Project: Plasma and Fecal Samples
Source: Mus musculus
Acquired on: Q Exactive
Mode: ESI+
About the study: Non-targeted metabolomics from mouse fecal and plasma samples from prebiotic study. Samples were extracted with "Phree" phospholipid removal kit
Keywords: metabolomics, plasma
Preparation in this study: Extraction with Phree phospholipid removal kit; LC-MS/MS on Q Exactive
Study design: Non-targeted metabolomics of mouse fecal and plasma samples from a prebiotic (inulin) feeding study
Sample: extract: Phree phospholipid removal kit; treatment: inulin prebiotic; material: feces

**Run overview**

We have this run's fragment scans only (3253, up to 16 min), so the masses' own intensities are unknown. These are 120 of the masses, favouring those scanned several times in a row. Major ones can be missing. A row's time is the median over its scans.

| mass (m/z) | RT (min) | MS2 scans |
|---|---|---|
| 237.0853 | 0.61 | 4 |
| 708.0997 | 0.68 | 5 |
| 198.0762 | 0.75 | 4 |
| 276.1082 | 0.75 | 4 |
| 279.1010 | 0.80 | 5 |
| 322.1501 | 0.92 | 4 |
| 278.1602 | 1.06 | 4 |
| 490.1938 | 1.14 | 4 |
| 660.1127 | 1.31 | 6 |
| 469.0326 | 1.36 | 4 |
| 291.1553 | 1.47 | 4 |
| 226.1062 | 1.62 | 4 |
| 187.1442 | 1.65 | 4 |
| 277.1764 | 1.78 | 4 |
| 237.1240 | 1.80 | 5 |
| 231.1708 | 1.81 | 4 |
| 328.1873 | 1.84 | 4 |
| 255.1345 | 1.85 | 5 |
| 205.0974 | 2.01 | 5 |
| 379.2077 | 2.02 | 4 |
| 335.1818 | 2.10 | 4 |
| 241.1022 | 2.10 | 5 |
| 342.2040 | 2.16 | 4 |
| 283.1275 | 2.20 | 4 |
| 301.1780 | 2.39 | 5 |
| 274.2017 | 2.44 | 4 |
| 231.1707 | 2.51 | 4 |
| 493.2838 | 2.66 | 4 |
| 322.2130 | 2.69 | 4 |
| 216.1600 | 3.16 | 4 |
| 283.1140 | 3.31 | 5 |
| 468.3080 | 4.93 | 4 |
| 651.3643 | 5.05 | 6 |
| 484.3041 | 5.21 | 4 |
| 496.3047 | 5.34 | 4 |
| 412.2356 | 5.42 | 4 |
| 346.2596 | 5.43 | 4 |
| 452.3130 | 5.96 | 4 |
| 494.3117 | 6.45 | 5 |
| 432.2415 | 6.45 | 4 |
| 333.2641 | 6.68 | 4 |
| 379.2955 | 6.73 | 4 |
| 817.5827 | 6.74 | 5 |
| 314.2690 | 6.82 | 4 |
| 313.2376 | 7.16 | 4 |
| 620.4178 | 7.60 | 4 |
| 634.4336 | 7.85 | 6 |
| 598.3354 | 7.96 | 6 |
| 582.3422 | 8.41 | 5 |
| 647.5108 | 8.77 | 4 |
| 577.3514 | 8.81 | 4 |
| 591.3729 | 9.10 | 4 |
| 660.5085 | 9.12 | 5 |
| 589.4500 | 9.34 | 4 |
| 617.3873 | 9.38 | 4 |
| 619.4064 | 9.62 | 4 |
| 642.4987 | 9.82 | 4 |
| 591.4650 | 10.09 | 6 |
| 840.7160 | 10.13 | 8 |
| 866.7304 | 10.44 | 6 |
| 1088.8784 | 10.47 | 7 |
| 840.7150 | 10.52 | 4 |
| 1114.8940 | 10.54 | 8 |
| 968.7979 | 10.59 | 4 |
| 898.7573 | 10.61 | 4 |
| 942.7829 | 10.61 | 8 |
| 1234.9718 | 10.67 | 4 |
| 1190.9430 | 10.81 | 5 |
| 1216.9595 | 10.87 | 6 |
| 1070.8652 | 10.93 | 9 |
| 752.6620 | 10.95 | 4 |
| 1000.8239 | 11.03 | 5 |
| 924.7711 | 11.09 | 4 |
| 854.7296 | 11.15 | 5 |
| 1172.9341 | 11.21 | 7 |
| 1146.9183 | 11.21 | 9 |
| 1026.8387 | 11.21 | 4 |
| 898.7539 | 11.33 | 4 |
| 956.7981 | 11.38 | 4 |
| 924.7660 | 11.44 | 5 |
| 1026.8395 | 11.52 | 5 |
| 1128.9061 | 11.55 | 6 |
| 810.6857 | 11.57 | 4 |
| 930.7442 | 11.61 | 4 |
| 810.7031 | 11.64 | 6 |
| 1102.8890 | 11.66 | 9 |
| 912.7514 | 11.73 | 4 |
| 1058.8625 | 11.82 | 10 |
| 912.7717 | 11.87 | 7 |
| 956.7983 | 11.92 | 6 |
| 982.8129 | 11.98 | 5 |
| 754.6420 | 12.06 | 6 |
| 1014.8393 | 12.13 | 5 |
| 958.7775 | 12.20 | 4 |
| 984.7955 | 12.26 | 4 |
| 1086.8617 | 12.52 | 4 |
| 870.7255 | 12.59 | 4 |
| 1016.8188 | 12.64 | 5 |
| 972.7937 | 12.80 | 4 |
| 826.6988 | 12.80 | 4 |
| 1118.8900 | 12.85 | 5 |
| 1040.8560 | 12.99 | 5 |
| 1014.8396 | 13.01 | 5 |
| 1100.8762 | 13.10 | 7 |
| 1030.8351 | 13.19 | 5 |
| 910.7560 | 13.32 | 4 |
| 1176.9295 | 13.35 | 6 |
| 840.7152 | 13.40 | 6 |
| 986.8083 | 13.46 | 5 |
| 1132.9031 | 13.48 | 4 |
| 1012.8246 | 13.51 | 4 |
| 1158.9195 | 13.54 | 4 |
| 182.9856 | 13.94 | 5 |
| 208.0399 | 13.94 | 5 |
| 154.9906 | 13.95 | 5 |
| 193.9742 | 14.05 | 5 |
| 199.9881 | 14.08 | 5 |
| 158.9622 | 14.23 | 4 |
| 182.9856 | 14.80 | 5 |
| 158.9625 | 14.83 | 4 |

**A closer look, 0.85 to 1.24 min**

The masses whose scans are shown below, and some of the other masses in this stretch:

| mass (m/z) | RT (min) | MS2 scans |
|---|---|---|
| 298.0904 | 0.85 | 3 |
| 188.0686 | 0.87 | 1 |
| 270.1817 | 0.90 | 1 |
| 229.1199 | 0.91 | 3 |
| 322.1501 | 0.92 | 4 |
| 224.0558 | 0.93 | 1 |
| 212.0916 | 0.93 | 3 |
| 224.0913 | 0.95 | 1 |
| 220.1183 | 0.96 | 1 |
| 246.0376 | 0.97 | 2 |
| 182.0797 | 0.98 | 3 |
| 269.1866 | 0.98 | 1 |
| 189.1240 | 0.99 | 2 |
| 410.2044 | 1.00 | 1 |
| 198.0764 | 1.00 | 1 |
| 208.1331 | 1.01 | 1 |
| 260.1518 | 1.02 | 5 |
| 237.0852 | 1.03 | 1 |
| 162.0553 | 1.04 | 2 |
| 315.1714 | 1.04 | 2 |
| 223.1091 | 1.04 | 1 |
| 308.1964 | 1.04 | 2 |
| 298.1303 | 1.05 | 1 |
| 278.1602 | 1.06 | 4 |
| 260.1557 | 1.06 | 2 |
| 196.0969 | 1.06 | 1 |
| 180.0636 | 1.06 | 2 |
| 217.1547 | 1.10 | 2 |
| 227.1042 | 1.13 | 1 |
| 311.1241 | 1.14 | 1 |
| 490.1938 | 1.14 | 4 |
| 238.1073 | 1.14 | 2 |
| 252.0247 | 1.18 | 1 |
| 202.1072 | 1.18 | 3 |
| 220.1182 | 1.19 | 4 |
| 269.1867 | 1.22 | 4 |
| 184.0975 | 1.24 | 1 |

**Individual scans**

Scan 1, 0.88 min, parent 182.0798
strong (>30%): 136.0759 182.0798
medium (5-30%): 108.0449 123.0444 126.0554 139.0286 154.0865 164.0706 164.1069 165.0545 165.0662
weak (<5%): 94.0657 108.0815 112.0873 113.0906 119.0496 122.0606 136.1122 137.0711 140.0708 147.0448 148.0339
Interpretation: Ion formula probably C7H13NNaO3+. The call may need more than this one scan.

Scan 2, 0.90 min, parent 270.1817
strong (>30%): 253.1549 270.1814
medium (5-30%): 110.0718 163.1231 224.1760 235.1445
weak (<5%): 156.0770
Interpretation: Ion formula probably C13H24N3O3+.
Structure candidates for C13H23N3O3 [M+H]+, most likely first:
- O=C(O)C(Cc1cnc[nH]1)NCCCCCCCO (in silico): 7%
- CC(CCCCCO)NC(Cc1cnc[nH]1)C(=O)O (in silico): 3%
- other: 90%
Annotated peaks:
- 270.1814: precursor
- 253.1549: C13H21N2O3+ loss of NH3
- 235.1445: C13H19N2O2+ loss of H2O + NH3
- 224.1760: C12H22N3O+ loss of CH2O2
- 163.1231: C10H15N2+
- 156.0770: C6H10N3O2+
- 110.0718: C5H8N3+

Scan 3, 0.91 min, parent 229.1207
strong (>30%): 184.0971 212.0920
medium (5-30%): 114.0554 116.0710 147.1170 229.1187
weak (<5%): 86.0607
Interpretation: Low-mass fragments fit 147.1170 C11H15+, 116.0710 C5H10NO2+, 114.0554 C5H8NO2+. Formula: undetermined. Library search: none.

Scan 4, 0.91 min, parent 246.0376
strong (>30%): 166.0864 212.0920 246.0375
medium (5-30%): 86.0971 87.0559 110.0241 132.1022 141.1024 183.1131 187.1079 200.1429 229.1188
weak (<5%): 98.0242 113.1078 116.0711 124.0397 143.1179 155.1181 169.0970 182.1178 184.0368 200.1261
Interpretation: The ion is C10H9NNaO5+. This ion alone may not settle the call. Some main peaks are unassigned, so the spectrum may be mixed.

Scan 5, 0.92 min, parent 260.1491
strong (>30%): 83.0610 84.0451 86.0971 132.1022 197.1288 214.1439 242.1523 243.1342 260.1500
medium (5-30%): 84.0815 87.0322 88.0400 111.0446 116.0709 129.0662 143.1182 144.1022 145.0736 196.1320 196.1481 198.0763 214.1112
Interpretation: Ion formula probably C12H22NO5+.

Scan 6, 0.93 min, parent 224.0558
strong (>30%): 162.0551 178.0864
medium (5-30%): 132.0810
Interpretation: C10H10NO5+; most likely C10H9NO5 as [M+H]+. No structure assigned.
Structure candidates for C10H9NO5 [M+H]+, most likely first:
- 2,3-dihydro-3,5-dihydroxy-2-oxo-3-indoleacetic acid, O=C(O)CC1(O)C(=O)Nc2ccc(O)cc21: 40%
- CC1(OC(=O)O)CC2=CC(=O)C(=O)C=C2N1: 5%
- 4,6-dihydroxy-2-oxo-1,3-dihydroquinoline-4-carboxylic acid, O=C1CC(O)(C(=O)O)c2cc(O)ccc2N1: 4%
- other: 51%
Annotated peaks:
- 162.0551: C9H8NO2+ loss of CH2O3

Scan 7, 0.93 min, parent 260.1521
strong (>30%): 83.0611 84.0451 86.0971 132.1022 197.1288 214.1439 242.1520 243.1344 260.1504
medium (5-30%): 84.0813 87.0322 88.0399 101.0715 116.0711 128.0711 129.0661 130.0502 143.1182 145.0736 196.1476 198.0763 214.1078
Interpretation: C12H22NO5+; most likely C12H21NO5 as [M+H]+. No structure assigned.

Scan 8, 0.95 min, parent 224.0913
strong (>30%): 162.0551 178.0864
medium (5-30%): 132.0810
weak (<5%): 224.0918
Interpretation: The ion is C11H14NO4+. May be an in-source fragment.
Annotated peaks:
- 224.0918: precursor
- 178.0864: C10H12NO2+ loss of CH2O2
- 162.0551: C9H8NO2+ loss of C2H6O2
- 132.0810: C9H10N+ loss of C2H4O4

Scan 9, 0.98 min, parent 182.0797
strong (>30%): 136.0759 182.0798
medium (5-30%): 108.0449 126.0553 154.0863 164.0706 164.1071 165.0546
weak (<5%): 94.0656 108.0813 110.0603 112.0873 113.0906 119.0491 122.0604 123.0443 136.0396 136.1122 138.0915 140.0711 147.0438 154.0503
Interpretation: Ion formula probably C7H13NNaO3+. The call may need more than this one scan.

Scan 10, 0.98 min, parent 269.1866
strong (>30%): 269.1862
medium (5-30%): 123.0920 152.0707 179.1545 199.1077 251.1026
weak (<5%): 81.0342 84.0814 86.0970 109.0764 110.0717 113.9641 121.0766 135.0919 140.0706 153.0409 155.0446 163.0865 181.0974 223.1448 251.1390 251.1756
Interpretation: Candidate ion formulas, none certain: C14H25N2O3+, score 0.79. Top candidate: [M+H]+ of C14H24N2O3. If C14H25N2O3+: fragment formulas: 251.1756 C14H23N2O2+, 223.1448 C12H19N2O2+, 199.1077 C9H15N2O3+, 181.0974 C9H13N2O2+, 179.1545 C11H19N2+, 155.0446 C6H7N2O3+, 152.0707 C8H10NO2+, 140.0706 C7H10NO2+, 135.0919 C8H11N2+, 123.0920 C7H11N2+, 121.0766 C7H9N2+, 109.0764 C6H9N2+, 86.0970 C5H12N+, 84.0814 C5H10N+, 81.0342 C5H5O+. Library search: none.

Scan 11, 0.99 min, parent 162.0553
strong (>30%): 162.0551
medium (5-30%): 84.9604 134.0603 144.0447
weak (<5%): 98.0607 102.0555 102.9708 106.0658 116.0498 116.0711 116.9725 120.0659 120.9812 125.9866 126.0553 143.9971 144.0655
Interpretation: C9H8NO2+; most likely C9H7NO2 as [M+H]+. No structure assigned.

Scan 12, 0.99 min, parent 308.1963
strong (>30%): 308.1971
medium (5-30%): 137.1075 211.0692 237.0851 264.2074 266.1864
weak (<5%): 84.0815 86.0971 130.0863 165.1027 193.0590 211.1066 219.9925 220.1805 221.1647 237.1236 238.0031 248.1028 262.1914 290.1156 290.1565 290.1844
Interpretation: C16H26N3O3+; most likely C16H25N3O3 as [M+H]+. No structure assigned.
Structure candidates for C16H25N3O3 [M+H]+, most likely first:
- CC(=O)NC(CCCCNCCCc1cccnc1)C(=O)O (in silico): 15%
- CC(=O)NC(CCCCN=c1cc(C)n(C)c(C)c1)C(=O)O (in silico): 3%
- other: 82%
Annotated peaks:
- 308.1971: precursor
- 266.1864: C14H24N3O2+ loss of C2H2O
- 264.2074: C15H26N3O+ loss of CO2
- 262.1914: C15H24N3O+ loss of CH2O2
- 237.1236: C12H17N2O3+ loss of C4H9N
- 221.1647: C13H21N2O+ loss of C3H5NO2
- 220.1805: C13H22N3+ loss of C3H4O3
- 165.1027: C9H13N2O+
- 137.1075: C8H13N2+
- 130.0863: C6H12NO2+
- 86.0971: C5H12N+
- 84.0815: C5H10N+

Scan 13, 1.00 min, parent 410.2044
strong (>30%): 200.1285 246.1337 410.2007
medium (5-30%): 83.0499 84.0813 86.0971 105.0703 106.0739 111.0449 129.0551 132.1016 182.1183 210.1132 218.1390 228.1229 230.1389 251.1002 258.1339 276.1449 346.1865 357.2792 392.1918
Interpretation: C17H32NO10+; most likely C17H31NO10 as [M+H]+. No structure assigned.
Annotated peaks:
- 410.2007: precursor
- 392.1918: C17H30NO9+ loss of H2O
- 346.1865: C16H28NO7+ loss of CH2O2 + H2O
- 276.1449: C12H22NO6+
- 258.1339: C12H20NO5+
- 246.1337: C11H20NO5+
- 230.1389: C11H20NO4+
- 228.1229: C11H18NO4+
- 218.1390: C10H20NO4+
- 210.1132: C11H16NO3+
- 200.1285: C10H18NO3+
- 182.1183: C10H16NO2+
- 132.1016: C6H14NO2+
- 129.0551: C6H9O3+
- 111.0449: C6H7O2+
- 105.0703: C8H9+
- 86.0971: C5H12N+
- 84.0813: C5H10N+
- 83.0499: C5H7O+

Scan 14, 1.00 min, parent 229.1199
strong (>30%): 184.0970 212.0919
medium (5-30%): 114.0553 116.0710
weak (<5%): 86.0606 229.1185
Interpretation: C10H17N2O4+; most likely C10H16N2O4 as [M+H]+. No structure assigned. Likely class: Carboxylic acids and derivatives.
Structure candidates for C10H16N2O4 [M+H]+, most likely first:
- NC(=O)CCCC(=O)N1CCCC1C(=O)O (in silico): 21%
- other: 79%
Annotated peaks:
- 229.1185: precursor
- 212.0919: C10H14NO4+ loss of NH3
- 184.0970: C9H14NO3+ loss of CH3NO
- 116.0710: C5H10NO2+
- 114.0553: C5H8NO2+
- 86.0606: C4H8NO+

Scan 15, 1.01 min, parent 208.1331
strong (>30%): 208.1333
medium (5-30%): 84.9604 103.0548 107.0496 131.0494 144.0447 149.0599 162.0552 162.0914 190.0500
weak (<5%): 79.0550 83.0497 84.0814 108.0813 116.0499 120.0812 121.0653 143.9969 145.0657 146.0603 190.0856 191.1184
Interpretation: The ion is C12H18NO2+.
Annotated peaks:
- 208.1333: precursor
- 162.0914: C10H12NO+ loss of C2H6O
- 149.0599: C9H9O2+ loss of C3H9N
- 146.0603: C9H8NO+
- 145.0657: C10H9O+
- 131.0494: C9H7O+
- 121.0653: C8H9O+ loss of C4H9NO
- 120.0812: C8H10N+ loss of C4H8O2
- 108.0813: C7H10N+
- 107.0496: C7H7O+
- 103.0548: C8H7+
- 84.0814: C5H10N+
- 83.0497: C5H7O+
- 79.0550: C6H7+

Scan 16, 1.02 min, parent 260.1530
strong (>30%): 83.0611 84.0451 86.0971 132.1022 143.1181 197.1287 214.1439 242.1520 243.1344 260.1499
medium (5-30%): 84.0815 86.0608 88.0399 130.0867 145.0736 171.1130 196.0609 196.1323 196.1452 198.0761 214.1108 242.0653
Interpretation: Precursor loses C2H6O to 214.1108. Low-mass fragments fit 143.1181 C7H15N2O+, 86.0971 C5H12N+, 86.0608 C4H8NO+, 84.0815 C5H10N+, 84.0451 C4H6NO+, 83.0611 C4H7N2+. Commonly read as 86.0971 (leucine or isoleucine immonium), 84.0451 (glutamate or glutamine fragment), though other structures fit. Formula: undetermined. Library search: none.

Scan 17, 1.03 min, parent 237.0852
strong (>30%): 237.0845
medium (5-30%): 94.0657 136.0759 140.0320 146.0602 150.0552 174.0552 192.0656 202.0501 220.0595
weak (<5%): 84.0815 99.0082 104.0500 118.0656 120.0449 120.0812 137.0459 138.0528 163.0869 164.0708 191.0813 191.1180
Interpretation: Ion formula probably C9H14N2NaO4+.
Structure candidates for C9H14N2O4 [M+Na]+, most likely first:
- NC(=O)CCC(=O)N1CCCC1C(=O)O (in silico): 12%
- other: 88%
Annotated peaks:
- 237.0845: precursor
- 220.0595: C9H11NNaO4+ loss of NH3
- 164.0708: C9H10NO2+
- 163.0869: C9H11N2O+
- 150.0552: C8H8NO2+
- 146.0602: C9H8NO+
- 140.0320: C4H7NNaO3+ loss of C5H7NO
- 138.0528: C5H9NNaO2+ loss of C4H5NO2
- 136.0759: C8H10NO+
- 120.0812: C8H10N+
- 120.0449: C7H6NO+
- 118.0656: C8H8N+
- 104.0500: C7H6N+
- 99.0082: C4H3O3+
- 94.0657: C6H8N+
- 84.0815: C5H10N+

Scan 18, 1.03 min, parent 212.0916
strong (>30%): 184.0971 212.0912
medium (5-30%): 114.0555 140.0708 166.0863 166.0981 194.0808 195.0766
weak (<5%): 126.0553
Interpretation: The ion is C10H14NO4+.
Annotated peaks:
- 212.0912: precursor
- 194.0808: C10H12NO3+ loss of H2O
- 184.0971: C9H14NO3+ loss of CO
- 166.0863: C9H12NO2+ loss of CH2O2
- 140.0708: C7H10NO2+ loss of C3H4O2
- 126.0553: C6H8NO2+ loss of C4H6O2
- 114.0555: C5H8NO2+ loss of C5H6O2

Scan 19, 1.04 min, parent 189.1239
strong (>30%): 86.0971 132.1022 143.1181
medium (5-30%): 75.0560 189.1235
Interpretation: C8H17N2O3+; most likely C8H16N2O3 as [M+H]+. No structure assigned.
Structure candidates for C8H16N2O3 [M+H]+, most likely first:
- Gly-Ile, CCC(C)C(NC(=O)CN)C(=O)O: 15%
- Gly-Leu, CC(C)CC(NC(=O)CN)C(=O)O: 12%
- other: 73%
Annotated peaks:
- 189.1235: precursor
- 143.1181: C7H15N2O+ loss of CH2O2
- 132.1022: C6H14NO2+ loss of C2H3NO
- 86.0971: C5H12N+
- 75.0560: C2H7N2O+

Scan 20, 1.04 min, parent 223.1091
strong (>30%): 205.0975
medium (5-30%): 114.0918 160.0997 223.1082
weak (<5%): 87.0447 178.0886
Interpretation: C11H15N2O3+; most likely C11H14N2O3 as [M+H]+. No structure assigned.
Annotated peaks:
- 223.1082: precursor
- 205.0975: C11H13N2O2+ loss of H2O
- 114.0918: C6H12NO+
- 87.0447: C4H7O2+

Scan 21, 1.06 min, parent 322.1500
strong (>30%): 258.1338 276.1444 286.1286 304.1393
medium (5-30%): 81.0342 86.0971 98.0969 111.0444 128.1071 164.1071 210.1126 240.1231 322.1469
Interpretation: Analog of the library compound (CC(C)(C)C(N)C(=O)OCC(=O)C(O)C(O)C(O)CO); mass difference +27.9949, +CO. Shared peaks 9, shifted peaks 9. Ion C13H24NO8+, neutral C13H23NO8. The formula is firmer than the structure.
Annotated peaks:
- 322.1469: precursor
- 304.1393: C13H22NO7+ loss of H2O
- 286.1286: C13H20NO6+ loss of 2 H2O
- 276.1444: C12H22NO6+ loss of CH2O2
- 258.1338: C12H20NO5+ loss of CH2O2 + H2O
- 240.1231: C12H18NO4+
- 210.1126: C11H16NO3+
- 164.1071: C10H14NO+
- 128.1071: C7H14NO+
- 98.0969: C6H12N+
- 86.0971: C5H12N+

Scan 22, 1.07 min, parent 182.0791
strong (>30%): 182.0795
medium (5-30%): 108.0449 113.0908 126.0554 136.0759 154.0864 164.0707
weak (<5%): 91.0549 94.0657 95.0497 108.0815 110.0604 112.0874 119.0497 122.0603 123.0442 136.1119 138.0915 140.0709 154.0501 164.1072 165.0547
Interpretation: Ion formula probably C7H13NNaO3+. The call may need more than this one scan.

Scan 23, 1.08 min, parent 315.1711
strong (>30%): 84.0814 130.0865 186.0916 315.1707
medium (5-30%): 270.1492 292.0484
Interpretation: The ion is C18H23N2O3+.
Annotated peaks:
- 315.1707: precursor
- 270.1492: C17H20NO2+ loss of CH3NO
- 186.0916: C12H12NO+
- 130.0865: C6H12NO2+
- 84.0814: C5H10N+

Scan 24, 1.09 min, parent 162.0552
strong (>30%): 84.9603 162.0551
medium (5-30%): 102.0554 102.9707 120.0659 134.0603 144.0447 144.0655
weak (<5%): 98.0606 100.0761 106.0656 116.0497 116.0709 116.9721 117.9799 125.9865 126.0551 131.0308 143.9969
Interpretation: C9H8NO2+; most likely C9H7NO2 as [M+H]+. No structure assigned.

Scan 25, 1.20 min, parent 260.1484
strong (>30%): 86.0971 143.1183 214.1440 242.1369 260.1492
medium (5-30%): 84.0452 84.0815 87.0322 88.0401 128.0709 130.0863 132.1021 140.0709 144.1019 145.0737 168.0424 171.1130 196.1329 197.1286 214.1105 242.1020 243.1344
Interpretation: The ion is C12H22NO5+.
Annotated peaks:
- 260.1492: precursor
- 214.1440: C11H20NO3+ loss of CH2O2
- 196.1329: C11H18NO2+ loss of CH2O2 + H2O
- 144.1019: C7H14NO2+
- 140.0709: C7H10NO2+
- 132.1021: C6H14NO2+
- 130.0863: C6H12NO2+
- 128.0709: C6H10NO2+
- 88.0401: C3H6NO2+
- 86.0971: C5H12N+
- 84.0815: C5H10N+
- 84.0452: C4H6NO+

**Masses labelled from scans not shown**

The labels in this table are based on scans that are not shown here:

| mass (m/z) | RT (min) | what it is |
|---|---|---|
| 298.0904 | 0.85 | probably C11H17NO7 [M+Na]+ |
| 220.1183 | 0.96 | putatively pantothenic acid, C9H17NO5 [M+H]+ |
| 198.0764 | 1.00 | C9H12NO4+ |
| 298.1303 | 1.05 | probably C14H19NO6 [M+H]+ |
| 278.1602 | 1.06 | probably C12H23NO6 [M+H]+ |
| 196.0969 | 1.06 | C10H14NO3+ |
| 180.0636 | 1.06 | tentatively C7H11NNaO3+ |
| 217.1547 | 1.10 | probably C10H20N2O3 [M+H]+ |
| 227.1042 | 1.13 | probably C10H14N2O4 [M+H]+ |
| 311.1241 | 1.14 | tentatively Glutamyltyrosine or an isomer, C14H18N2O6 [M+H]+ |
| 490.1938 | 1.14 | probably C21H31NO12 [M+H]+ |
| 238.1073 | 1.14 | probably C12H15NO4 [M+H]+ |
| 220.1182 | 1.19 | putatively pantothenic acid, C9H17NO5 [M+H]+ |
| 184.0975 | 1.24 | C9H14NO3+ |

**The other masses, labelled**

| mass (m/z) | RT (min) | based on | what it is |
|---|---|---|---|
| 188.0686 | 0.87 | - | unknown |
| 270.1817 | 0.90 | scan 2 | tentatively C13H24N3O3+ |
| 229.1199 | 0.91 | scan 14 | probably C10H16N2O4 [M+H]+ |
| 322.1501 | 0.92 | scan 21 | C13H24NO8+ |
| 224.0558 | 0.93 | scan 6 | probably C10H9NO5 [M+H]+ |
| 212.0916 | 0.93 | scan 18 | C10H14NO4+ |
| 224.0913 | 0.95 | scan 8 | C11H14NO4+ |
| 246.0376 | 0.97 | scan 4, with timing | probably [M+Na]+ of the molecule that gives 224.0558 (C10H9NO5) |
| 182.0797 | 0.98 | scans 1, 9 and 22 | tentatively C7H13NNaO3+ |
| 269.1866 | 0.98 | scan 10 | unknown |
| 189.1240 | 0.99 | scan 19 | probably C8H16N2O3 [M+H]+ |
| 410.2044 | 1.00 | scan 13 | probably C17H31NO10 [M+H]+ |
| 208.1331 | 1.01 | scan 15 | C12H18NO2+ |
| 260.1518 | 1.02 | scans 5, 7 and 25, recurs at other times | probably C12H21NO5 [M+H]+ (perhaps background, or a peak's tail) |
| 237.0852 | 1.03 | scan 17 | tentatively C9H14N2NaO4+ |
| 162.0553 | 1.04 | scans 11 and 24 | probably C9H7NO2 [M+H]+ |
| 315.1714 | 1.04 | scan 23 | C18H23N2O3+ |
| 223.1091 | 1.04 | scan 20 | probably C11H14N2O3 [M+H]+ |
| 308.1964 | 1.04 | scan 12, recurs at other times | probably C16H25N3O3 [M+H]+ (perhaps background, or a peak's tail) |
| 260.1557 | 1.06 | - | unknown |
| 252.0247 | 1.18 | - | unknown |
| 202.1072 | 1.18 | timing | probably [M+H-H2O]+ of the molecule that gives 220.1182 (putatively pantothenic acid) |
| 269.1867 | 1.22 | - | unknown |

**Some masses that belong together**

- At 0.93 min, 2 masses probably come from one molecule, C10H9NO5: 224.0558 [M+H]+ and 246.0376 [M+Na]+.
- At 1.19 min, 2 masses probably come from one molecule, putatively pantothenic acid (C9H17NO5): 220.1182 [M+H]+ and 202.1072 [M+H-H2O]+.